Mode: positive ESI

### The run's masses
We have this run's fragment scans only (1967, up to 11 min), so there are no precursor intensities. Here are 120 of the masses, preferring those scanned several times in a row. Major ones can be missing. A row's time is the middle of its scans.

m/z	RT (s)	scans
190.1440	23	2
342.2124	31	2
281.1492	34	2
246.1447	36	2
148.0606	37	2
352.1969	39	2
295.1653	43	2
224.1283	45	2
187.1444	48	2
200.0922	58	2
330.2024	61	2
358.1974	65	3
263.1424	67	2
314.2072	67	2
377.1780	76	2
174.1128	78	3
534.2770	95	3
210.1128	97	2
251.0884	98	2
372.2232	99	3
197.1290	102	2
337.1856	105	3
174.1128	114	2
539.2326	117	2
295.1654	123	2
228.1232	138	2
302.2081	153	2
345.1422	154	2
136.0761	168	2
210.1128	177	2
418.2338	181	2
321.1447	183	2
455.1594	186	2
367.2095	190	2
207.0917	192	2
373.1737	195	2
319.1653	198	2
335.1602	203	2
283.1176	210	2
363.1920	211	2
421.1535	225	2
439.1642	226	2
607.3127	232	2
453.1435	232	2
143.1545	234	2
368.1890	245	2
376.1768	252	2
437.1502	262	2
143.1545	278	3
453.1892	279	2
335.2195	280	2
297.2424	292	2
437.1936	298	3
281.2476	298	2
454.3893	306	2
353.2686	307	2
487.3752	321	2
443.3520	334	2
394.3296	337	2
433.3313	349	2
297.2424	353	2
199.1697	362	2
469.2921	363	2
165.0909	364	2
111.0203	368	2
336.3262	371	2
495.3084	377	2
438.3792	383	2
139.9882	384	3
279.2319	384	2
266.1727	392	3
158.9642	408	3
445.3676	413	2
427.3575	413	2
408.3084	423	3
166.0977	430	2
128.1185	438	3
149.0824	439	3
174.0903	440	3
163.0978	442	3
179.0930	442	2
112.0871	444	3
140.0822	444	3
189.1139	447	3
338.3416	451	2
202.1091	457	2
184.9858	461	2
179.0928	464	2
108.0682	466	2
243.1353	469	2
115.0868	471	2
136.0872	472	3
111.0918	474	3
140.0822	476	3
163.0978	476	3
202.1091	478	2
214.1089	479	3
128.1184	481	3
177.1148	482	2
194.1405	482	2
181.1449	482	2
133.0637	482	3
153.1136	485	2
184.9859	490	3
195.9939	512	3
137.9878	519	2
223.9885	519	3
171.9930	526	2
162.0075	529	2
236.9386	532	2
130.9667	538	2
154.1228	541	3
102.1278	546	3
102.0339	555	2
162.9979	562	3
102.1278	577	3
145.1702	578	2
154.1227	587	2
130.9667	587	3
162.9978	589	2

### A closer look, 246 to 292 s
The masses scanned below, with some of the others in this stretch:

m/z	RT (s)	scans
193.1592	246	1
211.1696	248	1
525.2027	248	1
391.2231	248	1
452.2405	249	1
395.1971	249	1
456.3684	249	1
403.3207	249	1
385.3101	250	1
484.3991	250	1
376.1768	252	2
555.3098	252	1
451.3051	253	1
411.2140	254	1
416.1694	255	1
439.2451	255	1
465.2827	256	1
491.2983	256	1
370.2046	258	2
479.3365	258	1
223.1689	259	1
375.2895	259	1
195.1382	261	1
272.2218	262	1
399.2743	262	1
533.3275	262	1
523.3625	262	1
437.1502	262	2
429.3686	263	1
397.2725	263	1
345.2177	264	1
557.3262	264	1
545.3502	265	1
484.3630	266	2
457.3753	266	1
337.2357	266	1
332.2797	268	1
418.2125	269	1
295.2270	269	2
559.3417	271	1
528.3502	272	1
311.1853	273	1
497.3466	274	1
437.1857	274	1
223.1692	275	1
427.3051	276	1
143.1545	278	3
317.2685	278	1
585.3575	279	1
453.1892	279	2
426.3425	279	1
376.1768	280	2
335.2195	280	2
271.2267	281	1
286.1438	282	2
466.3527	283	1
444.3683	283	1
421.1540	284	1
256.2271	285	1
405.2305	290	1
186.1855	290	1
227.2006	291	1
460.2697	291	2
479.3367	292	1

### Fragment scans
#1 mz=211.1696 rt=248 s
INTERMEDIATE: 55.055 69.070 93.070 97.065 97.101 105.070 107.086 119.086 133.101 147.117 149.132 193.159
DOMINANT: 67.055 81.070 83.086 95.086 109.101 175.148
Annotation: Probably FA 13:1;O, C13H24O3, as [M+H-H2O]+.
Peak formulas, by exact mass: 55.055 C4H7+ (C9H16O2 lost) | 67.055 C5H7+ (C8H16O2 lost) | 69.070 C5H9+ (C8H14O2 lost) | 81.070 C6H9+ (C7H14O2 lost) | 83.086 C6H11+ (C7H12O2 lost) | 93.070 C7H9+ (C6H14O2 lost) | 95.086 C7H11+ (C6H12O2 lost) | 97.065 C6H9O+ (C7H14O lost) | 97.101 C7H13+ (C6H10O2 lost) | 105.070 C8H9+ | 107.086 C8H11+ (C5H12O2 lost) | 109.101 C8H13+ (C5H10O2 lost) | 133.101 C10H13+ | 147.117 C11H15+ | 149.132 C11H17+ (C2H6O2 lost) | 175.148 C13H19+ (2 H2O lost) | 193.159 C13H21O+ (H2O lost)

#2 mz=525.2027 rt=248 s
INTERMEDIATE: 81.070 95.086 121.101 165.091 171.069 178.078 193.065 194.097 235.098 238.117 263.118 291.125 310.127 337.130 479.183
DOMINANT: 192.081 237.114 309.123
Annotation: Low-mass fragments fit 121.101 C9H13+, 95.086 C7H11+, 81.070 C6H9+.

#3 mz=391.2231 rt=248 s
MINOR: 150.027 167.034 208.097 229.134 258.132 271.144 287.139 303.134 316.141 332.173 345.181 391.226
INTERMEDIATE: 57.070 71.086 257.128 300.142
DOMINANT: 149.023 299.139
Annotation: Low-mass fragments fit 71.086 C5H11+, 57.070 C4H9+. Tentative formulas, best first: C21H31N2O5+ 0.21.

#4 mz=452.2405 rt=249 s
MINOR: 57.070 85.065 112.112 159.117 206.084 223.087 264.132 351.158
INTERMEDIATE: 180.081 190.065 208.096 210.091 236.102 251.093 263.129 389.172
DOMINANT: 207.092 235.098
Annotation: Low-mass fragments fit 85.065 C5H9O+, 57.070 C4H9+.

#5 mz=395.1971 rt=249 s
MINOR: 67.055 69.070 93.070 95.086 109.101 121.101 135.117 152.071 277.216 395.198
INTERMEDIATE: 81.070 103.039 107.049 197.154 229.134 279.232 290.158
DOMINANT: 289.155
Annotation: C23H27N2O4+; most likely C23H26N2O4 as [M+H]+. No structure assigned.
Peak formulas, by exact mass: 67.055 C5H7+ | 69.070 C5H9+ | 81.070 C6H9+ | 93.070 C7H9+ | 95.086 C7H11+ | 103.039 C4H7O3+ | 107.049 C7H7O+ | 109.101 C8H13+ | 121.101 C9H13+ | 135.117 C10H15+ | 152.071 C8H10NO2+ | 197.154 C12H21O2+ (C11H6N2O2 lost) | 229.134 C14H17N2O+ (C9H10O3 lost) | 289.155 C16H21N2O3+ (C7H6O lost) | 395.198 C23H27N2O4+ (precursor)

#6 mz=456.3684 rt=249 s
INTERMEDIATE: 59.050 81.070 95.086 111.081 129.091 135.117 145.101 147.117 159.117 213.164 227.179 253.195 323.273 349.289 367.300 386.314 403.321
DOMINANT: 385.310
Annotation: Tentatively CC(O)C(O)CCC(C)C1CCC2C3C(O)CC4CC(O)CCC4(C)C3CC(O)C12C or a related isomer (C26H46O5, [M+NH4]+). Likely class: Steroids and steroid derivatives.
Peak formulas, by exact mass: 59.050 C3H7O+ | 81.070 C6H9+ | 95.086 C7H11+ | 111.081 C7H11O+ | 129.091 C7H13O2+ | 135.117 C10H15+ | 145.101 C11H13+ | 147.117 C11H15+ | 159.117 C12H15+ | 213.164 C16H21+ | 227.179 C17H23+ | 323.273 C24H35+ | 367.300 C26H39O+ | 385.310 C26H41O2+ | 403.321 C26H43O3+ (2 H2O + NH3 lost)
Ranked candidates for C26H46O5 [M+NH4]+: CC(O)C(O)CCC(C)C1CCC2C3C(O)CC4CC(O)CCC4(C)C3CC(O)C12C: 0.22 | CC(CCC(O)CCO)C1CCC2C3C(O)CC4CC(O)CCC4(C)C3CC(O)C12C: 0.13 | other: 0.65

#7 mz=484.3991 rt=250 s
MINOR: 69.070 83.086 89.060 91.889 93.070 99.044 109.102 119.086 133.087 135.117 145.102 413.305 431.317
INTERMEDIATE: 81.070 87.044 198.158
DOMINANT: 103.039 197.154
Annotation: Best ion formula, uncertain: C28H54NO5+. This spectrum alone may not be enough to confirm it.
Peak formulas, by exact mass: 69.070 C5H9+ | 81.070 C6H9+ | 83.086 C6H11+ | 87.044 C4H7O2+ | 93.070 C7H9+ | 99.044 C5H7O2+ | 103.039 C4H7O3+ | 109.102 C8H13+ | 119.086 C9H11+ | 135.117 C10H15+ | 145.102 C11H13+ | 197.154 C12H21O2+

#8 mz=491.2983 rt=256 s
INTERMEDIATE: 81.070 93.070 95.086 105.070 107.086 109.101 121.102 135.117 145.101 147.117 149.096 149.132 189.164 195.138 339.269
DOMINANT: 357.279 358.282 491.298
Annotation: Low-mass fragments fit 149.132 C11H17+, 149.096 C10H13O+, 147.117 C11H15+, 145.101 C11H13+, 135.117 C10H15+, 121.102 C9H13+, 109.101 C8H13+, 107.086 C8H11+, 105.070 C8H9+, 95.086 C7H11+, 93.070 C7H9+, 81.070 C6H9+.

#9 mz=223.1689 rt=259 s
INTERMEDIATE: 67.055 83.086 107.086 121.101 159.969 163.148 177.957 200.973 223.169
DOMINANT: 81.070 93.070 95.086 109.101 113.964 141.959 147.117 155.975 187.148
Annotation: Ion formula C14H23O2+; adduct and structure open.
Peak formulas, by exact mass: 67.055 C5H7+ (C9H16O2 lost) | 81.070 C6H9+ (C8H14O2 lost) | 83.086 C6H11+ (C8H12O2 lost) | 93.070 C7H9+ (C7H14O2 lost) | 95.086 C7H11+ (C7H12O2 lost) | 107.086 C8H11+ (C6H12O2 lost) | 109.101 C8H13+ (C6H10O2 lost) | 121.101 C9H13+ (C5H10O2 lost) | 147.117 C11H15+ (C3H8O2 lost) | 163.148 C12H19+ (C2H4O2 lost) | 187.148 C14H19+ (2 H2O lost) | 223.169 C14H23O2+ (precursor)

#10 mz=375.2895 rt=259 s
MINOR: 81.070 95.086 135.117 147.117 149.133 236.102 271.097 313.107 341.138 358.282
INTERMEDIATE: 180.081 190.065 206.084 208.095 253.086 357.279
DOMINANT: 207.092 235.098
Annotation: Best ion formula, uncertain: C24H39O3+. Some main peaks are unassigned, so the spectrum may be mixed.

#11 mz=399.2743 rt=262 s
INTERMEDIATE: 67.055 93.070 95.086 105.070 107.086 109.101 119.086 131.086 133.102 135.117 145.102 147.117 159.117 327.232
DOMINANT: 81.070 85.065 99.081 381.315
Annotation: C22H39O6+; most likely C22H38O6 as [M+H]+. No structure assigned.
Peak formulas, by exact mass: 67.055 C5H7+ | 81.070 C6H9+ | 85.065 C5H9O+ | 93.070 C7H9+ | 95.086 C7H11+ | 99.081 C6H11O+ | 105.070 C8H9+ | 107.086 C8H11+ | 109.101 C8H13+ | 119.086 C9H11+ | 131.086 C10H11+ | 133.102 C10H13+ | 135.117 C10H15+ | 145.102 C11H13+ | 147.117 C11H15+ | 159.117 C12H15+ | 327.232 C22H31O2+

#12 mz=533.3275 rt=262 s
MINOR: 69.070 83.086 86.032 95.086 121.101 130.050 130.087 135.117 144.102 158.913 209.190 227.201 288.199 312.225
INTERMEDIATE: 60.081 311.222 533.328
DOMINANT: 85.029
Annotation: Best ion formula, uncertain: C26H49N2O7S+.
Peak formulas, by exact mass: 60.081 C3H10N+ | 83.086 C6H11+ | 85.029 C4H5O2+ | 95.086 C7H11+ | 121.101 C9H13+ | 130.050 C5H8NO3+ | 130.087 C6H12NO2+ | 144.102 C7H14NO2+ | 209.190 C14H25O+ | 227.201 C14H27O2+ | 288.199 C15H30NO2S+ | 311.222 C18H31O4+ | 533.328 C26H49N2O7S+ (precursor)

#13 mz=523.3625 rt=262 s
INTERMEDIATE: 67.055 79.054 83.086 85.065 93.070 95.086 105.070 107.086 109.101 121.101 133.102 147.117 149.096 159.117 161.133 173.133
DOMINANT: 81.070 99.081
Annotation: Level 4: C30H50O7 | [M+H]+.
Peak formulas, by exact mass: 67.055 C5H7+ | 79.054 C6H7+ | 81.070 C6H9+ | 83.086 C6H11+ | 85.065 C5H9O+ | 93.070 C7H9+ | 95.086 C7H11+ | 99.081 C6H11O+ | 105.070 C8H9+ | 107.086 C8H11+ | 109.101 C8H13+ | 121.101 C9H13+ | 133.102 C10H13+ | 147.117 C11H15+ | 149.096 C10H13O+ | 159.117 C12H15+ | 161.133 C12H17+ | 173.133 C13H17+

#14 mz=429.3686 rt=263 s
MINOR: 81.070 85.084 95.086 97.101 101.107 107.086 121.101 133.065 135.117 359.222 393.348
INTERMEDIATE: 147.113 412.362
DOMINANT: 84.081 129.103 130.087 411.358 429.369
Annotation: Tentatively 6-amino-2-(12-hydroxyoctadecanoylamino)hexanoic acid, CCCCCCC(O)CCCCCCCCCCC(=O)NC(CCCCN)C(=O)O or a related isomer (C24H48N2O4, [M+H]+).
Peak formulas, by exact mass: 84.081 C5H10N+ | 95.086 C7H11+ | 129.103 C6H13N2O+ | 130.087 C6H12NO2+ | 133.065 C9H9O+ | 147.113 C6H15N2O2+ | 393.348 C24H45N2O2+ (2 H2O lost) | 411.358 C24H47N2O3+ (H2O lost) | 429.369 C24H49N2O4+ (precursor)
Ranked candidates for C24H48N2O4 [M+H]+: 6-amino-2-(12-hydroxyoctadecanoylamino)hexanoic acid, CCCCCCC(O)CCCCCCCCCCC(=O)NC(CCCCN)C(=O)O: 0.26 | CCCCCCC(O)CCCCCCCCCCC(=O)NCCCCC(N)C(=O)O (in silico): 0.03 | other: 0.71

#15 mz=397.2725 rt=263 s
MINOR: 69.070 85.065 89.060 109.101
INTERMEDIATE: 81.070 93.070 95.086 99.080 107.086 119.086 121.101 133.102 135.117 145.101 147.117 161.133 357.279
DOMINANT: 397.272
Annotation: Level 4: C24H38O3 | [M+Na]+.
Peak formulas, by exact mass: 69.070 C5H9+ | 81.070 C6H9+ | 85.065 C5H9O+ | 93.070 C7H9+ | 95.086 C7H11+ | 99.080 C6H11O+ | 107.086 C8H11+ | 109.101 C8H13+ | 119.086 C9H11+ | 121.101 C9H13+ | 133.102 C10H13+ | 135.117 C10H15+ | 145.101 C11H13+ | 147.117 C11H15+ | 161.133 C12H17+ | 357.279 C24H37O2+ (HNaO lost) | 397.272 C24H38NaO3+ (precursor)

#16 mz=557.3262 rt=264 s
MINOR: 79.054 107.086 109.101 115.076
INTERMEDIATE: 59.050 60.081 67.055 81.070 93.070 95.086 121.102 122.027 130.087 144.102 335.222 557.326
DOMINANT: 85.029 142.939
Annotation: Low-mass fragments fit 144.102 C7H14NO2+, 130.087 C6H12NO2+, 121.102 C9H13+, 115.076 C6H11O2+, 109.101 C8H13+, 107.086 C8H11+, 95.086 C7H11+, 93.070 C7H9+, 85.029 C4H5O2+, 81.070 C6H9+, 79.054 C6H7+, 67.055 C5H7+, 60.081 C3H10N+, 59.050 C3H7O+. Commonly read as 85.029 (the acylcarnitine marker), though other structures fit.

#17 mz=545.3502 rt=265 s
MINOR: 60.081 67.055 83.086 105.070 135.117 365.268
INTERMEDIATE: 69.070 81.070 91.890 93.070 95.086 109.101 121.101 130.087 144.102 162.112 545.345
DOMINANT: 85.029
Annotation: Low-mass fragments fit 162.112 C7H16NO3+, 144.102 C7H14NO2+, 135.117 C10H15+, 130.087 C6H12NO2+, 121.101 C9H13+, 109.101 C8H13+, 105.070 C8H9+, 95.086 C7H11+, 93.070 C7H9+, 85.029 C4H5O2+, 83.086 C6H11+, 81.070 C6H9+, 69.070 C5H9+, 67.055 C5H7+, 60.081 C3H10N+. Commonly read as 85.029 (the acylcarnitine marker), though other structures fit.

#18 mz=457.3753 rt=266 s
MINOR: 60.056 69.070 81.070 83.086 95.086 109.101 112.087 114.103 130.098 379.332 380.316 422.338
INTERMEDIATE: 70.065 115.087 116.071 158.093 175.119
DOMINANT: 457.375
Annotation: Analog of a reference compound (CC(CCC(=O)NC(CCCN=C(N)N)C(=O)O)C1CCC2C3CCC4CC(O)CCC4(C)C3CCC12C); mass difference -76.0313, -C6H4. (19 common, 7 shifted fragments) Likely C24H48N4O4, observed as [M+H]+. The link is tentative.
Peak formulas, by exact mass: 69.070 C5H9+ | 70.065 C4H8N+ | 81.070 C6H9+ | 83.086 C6H11+ | 95.086 C7H11+ | 109.101 C8H13+ | 112.087 C5H10N3+ | 114.103 C5H12N3+ | 115.087 C5H11N2O+ | 116.071 C5H10NO2+ | 130.098 C5H12N3O+ | 158.093 C6H12N3O2+ | 175.119 C6H15N4O2+ | 379.332 C23H43N2O2+ (CH6N2O2 lost) | 380.316 C23H42NO3+ (CH7N3O lost) | 422.338 C24H44N3O3+ (H2O + NH3 lost) | 457.375 C24H49N4O4+ (precursor)

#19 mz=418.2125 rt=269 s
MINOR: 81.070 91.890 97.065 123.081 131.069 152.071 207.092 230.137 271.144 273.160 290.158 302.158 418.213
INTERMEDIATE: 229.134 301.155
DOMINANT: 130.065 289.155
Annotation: C25H28N3O3+; most likely C25H27N3O3 as [M+H]+. No structure assigned.
Peak formulas, by exact mass: 130.065 C9H8N+ | 229.134 C14H17N2O+ (C11H11NO2 lost) | 289.155 C16H21N2O3+ (C9H7N lost) | 301.155 C17H21N2O3+ (C8H7N lost) | 418.213 C25H28N3O3+ (precursor)

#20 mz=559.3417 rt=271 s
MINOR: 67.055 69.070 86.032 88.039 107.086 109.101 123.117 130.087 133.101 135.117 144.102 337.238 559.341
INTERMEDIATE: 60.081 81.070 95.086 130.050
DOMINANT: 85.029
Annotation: Low-mass fragments fit 144.102 C7H14NO2+, 130.087 C6H12NO2+, 130.050 C5H8NO3+, 109.101 C8H13+, 95.086 C7H11+, 85.029 C4H5O2+, 81.070 C6H9+, 69.070 C5H9+, 67.055 C5H7+, 60.081 C3H10N+. Commonly read as 85.029 (the acylcarnitine marker), though other structures fit. Tentative formulas, best first: C28H51N2O7S+ 0.09.

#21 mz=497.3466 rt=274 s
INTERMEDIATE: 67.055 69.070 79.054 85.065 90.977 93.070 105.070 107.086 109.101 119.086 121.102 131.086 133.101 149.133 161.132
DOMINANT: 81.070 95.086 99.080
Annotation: Low-mass fragments fit 161.132 C12H17+, 149.133 C11H17+, 133.101 C10H13+, 131.086 C10H11+, 121.102 C9H13+, 119.086 C9H11+, 109.101 C8H13+, 107.086 C8H11+, 105.070 C8H9+, 99.080 C6H11O+, 95.086 C7H11+, 93.070 C7H9+, 85.065 C5H9O+, 81.070 C6H9+, 79.054 C6H7+, 69.070 C5H9+, 67.055 C5H7+. Tentative formulas, best first: C28H49O7+ 0.50.

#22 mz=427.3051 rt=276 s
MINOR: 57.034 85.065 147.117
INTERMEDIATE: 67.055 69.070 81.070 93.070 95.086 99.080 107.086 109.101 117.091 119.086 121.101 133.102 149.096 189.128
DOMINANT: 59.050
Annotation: C24H43O6+; most likely C24H42O6 as [M+H]+. No structure assigned.
Peak formulas, by exact mass: 57.034 C3H5O+ | 59.050 C3H7O+ | 67.055 C5H7+ | 69.070 C5H9+ | 81.070 C6H9+ | 85.065 C5H9O+ | 93.070 C7H9+ | 95.086 C7H11+ | 99.080 C6H11O+ | 107.086 C8H11+ | 109.101 C8H13+ | 117.091 C6H13O2+ | 119.086 C9H11+ | 121.101 C9H13+ | 133.102 C10H13+ | 147.117 C11H15+ | 149.096 C10H13O+ | 189.128 C13H17O+

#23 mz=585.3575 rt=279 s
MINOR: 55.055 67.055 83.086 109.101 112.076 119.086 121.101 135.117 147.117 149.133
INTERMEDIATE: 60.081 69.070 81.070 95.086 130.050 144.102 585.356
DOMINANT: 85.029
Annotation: Low-mass fragments fit 149.133 C11H17+, 147.117 C11H15+, 144.102 C7H14NO2+, 135.117 C10H15+, 130.050 C5H8NO3+, 121.101 C9H13+, 109.101 C8H13+, 95.086 C7H11+, 85.029 C4H5O2+, 83.086 C6H11+, 81.070 C6H9+, 69.070 C5H9+, 67.055 C5H7+, 60.081 C3H10N+. Commonly read as 85.029 (the acylcarnitine marker), though other structures fit.

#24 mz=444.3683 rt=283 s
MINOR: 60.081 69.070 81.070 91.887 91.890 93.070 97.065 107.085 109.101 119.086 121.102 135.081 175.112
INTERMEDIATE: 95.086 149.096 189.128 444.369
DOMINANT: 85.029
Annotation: Fragments are those of a acylcarnitine. Mass fits CAR 18:0;O, C25H49NO5, as [M+H]+.
Peak formulas, by exact mass: 60.081 C3H10N+ | 69.070 C5H9+ | 81.070 C6H9+ | 85.029 C4H5O2+ | 93.070 C7H9+ | 95.086 C7H11+ | 97.065 C6H9O+ | 107.085 C8H11+ | 109.101 C8H13+ | 119.086 C9H11+ | 121.102 C9H13+ | 135.081 C9H11O+ | 149.096 C10H13O+ | 175.112 C12H15O+ | 189.128 C13H17O+ | 444.369 C25H50NO5+ (precursor)

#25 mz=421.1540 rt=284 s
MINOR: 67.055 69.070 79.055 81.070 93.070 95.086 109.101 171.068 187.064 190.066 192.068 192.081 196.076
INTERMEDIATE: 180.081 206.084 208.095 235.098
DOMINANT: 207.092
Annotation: Likely Losartan Carboxaldehyde, CCCCc1nc(Cl)c(C=O)n1Cc1ccc(-c2ccccc2-c2nn[nH]n2)cc1 or a close isomer (C22H21ClN6O, [M+H]+).
Peak formulas, by exact mass: 171.068 C8H12ClN2+ | 180.081 C13H10N+ | 187.064 C8H12ClN2O+ | 190.066 C14H8N+ | 192.081 C14H10N+ | 206.084 C14H10N2+• | 207.092 C14H11N2+ | 235.098 C14H11N4+ (C8H11ClN2O lost)
Ranked candidates for C22H21ClN6O [M+H]+: Losartan Carboxaldehyde, CCCCc1nc(Cl)c(C=O)n1Cc1ccc(-c2ccccc2-c2nn[nH]n2)cc1: 0.12 | other: 0.88

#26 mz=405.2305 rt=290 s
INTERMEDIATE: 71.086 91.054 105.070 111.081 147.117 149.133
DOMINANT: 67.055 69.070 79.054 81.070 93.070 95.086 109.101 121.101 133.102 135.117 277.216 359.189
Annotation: Neutral losses: C2H6O to 359.189. Low-mass fragments fit 149.133 C11H17+, 147.117 C11H15+, 135.117 C10H15+, 133.102 C10H13+, 121.101 C9H13+, 111.081 C7H11O+, 109.101 C8H13+, 105.070 C8H9+, 95.086 C7H11+, 93.070 C7H9+, 91.054 C7H7+, 81.070 C6H9+, 79.054 C6H7+, 71.086 C5H11+, 69.070 C5H9+, 67.055 C5H7+. Commonly read as 91.054 (benzyl or tropylium), though other structures fit. Tentative formulas, best first: C23H34ClN2O2+ 0.29.

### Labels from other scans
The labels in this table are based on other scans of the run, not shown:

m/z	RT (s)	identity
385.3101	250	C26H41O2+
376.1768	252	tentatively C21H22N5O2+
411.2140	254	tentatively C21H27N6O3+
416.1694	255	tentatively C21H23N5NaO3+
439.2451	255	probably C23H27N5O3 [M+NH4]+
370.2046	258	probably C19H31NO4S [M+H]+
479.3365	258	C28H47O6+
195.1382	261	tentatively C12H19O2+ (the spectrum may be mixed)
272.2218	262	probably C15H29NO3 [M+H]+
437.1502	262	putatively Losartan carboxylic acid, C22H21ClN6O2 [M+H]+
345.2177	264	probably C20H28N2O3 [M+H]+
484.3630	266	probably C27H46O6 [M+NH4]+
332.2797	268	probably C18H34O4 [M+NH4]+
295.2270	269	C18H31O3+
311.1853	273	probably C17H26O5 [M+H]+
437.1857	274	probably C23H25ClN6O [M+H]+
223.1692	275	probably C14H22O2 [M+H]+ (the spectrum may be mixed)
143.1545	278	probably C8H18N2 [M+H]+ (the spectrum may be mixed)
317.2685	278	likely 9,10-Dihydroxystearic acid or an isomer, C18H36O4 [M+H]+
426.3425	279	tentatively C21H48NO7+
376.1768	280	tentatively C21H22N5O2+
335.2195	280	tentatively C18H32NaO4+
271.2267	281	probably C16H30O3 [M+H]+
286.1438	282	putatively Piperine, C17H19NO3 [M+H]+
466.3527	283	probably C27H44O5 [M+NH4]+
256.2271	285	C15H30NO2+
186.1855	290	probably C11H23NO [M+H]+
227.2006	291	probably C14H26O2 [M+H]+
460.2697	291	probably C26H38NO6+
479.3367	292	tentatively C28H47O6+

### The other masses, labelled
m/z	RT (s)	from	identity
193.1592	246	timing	probably [M+H-2H2O]+ of the molecule that gives 211.1696 (likely FA 13:1;O)
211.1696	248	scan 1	likely FA 13:1;O, C13H24O3 [M+H-H2O]+
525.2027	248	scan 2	unlabelled
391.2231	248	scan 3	unlabelled
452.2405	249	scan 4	unlabelled
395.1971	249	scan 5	probably C23H26N2O4 [M+H]+
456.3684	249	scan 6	tentatively CC(O)C(O)CCC(C)C1CCC2C3C(O)CC4CC(O)CCC4(C)C3CC(O)C12C or an isomer, C26H46O5 [M+NH4]+
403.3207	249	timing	probably [M+H-2H2O]+ of the molecule that gives 456.3684 (C26H46O5)
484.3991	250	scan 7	tentatively C28H54NO5+
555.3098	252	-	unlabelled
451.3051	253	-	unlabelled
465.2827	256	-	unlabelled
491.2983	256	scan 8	unlabelled
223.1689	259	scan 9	C14H23O2+
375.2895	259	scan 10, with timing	probably [M+H]+ of the molecule that gives 397.2725 (C24H38O3)
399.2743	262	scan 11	probably C22H38O6 [M+H]+
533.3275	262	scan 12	tentatively C26H49N2O7S+
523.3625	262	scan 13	probably C30H50O7 [M+H]+
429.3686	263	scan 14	tentatively 6-amino-2-(12-hydroxyoctadecanoylamino)hexanoic acid or an isomer, C24H48N2O4 [M+H]+
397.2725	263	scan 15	probably C24H38O3 [M+Na]+
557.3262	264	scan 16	unlabelled
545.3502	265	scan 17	unlabelled
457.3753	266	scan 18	probably C24H48N4O4 [M+H]+
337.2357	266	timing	probably [M+Na]+ of the molecule that gives 332.2797 (C18H34O4)
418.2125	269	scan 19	probably C25H27N3O3 [M+H]+
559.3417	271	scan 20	unlabelled
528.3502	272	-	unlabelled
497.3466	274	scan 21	unlabelled
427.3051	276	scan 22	probably C24H42O6 [M+H]+
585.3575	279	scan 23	unlabelled
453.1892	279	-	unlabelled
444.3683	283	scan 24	CAR 18:0;O, C25H49NO5 [M+H]+
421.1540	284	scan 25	likely Losartan Carboxaldehyde or an isomer, C22H21ClN6O [M+H]+
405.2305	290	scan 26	unlabelled

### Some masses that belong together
- At 248 s, 2 masses probably come from one molecule, likely FA 13:1;O (C13H24O3): 211.1696 [M+H-H2O]+ and 193.1592 [M+H-2H2O]+.
- At 249 s, 2 masses probably come from one molecule, tentatively CC(O)C(O)CCC(C)C1CCC2C3C(O)CC4CC(O)CCC4(C)C3CC(O)C12C or an isomer (C26H46O5): 456.3684 [M+NH4]+ and 403.3207 [M+H-2H2O]+.
- At 263 s, 2 masses probably come from one molecule, C24H38O3: 397.2725 [M+Na]+ and 375.2895 [M+H]+.
- At 268 s, 2 masses probably come from one molecule, C18H34O4: 332.2797 [M+NH4]+ and 337.2357 [M+Na]+.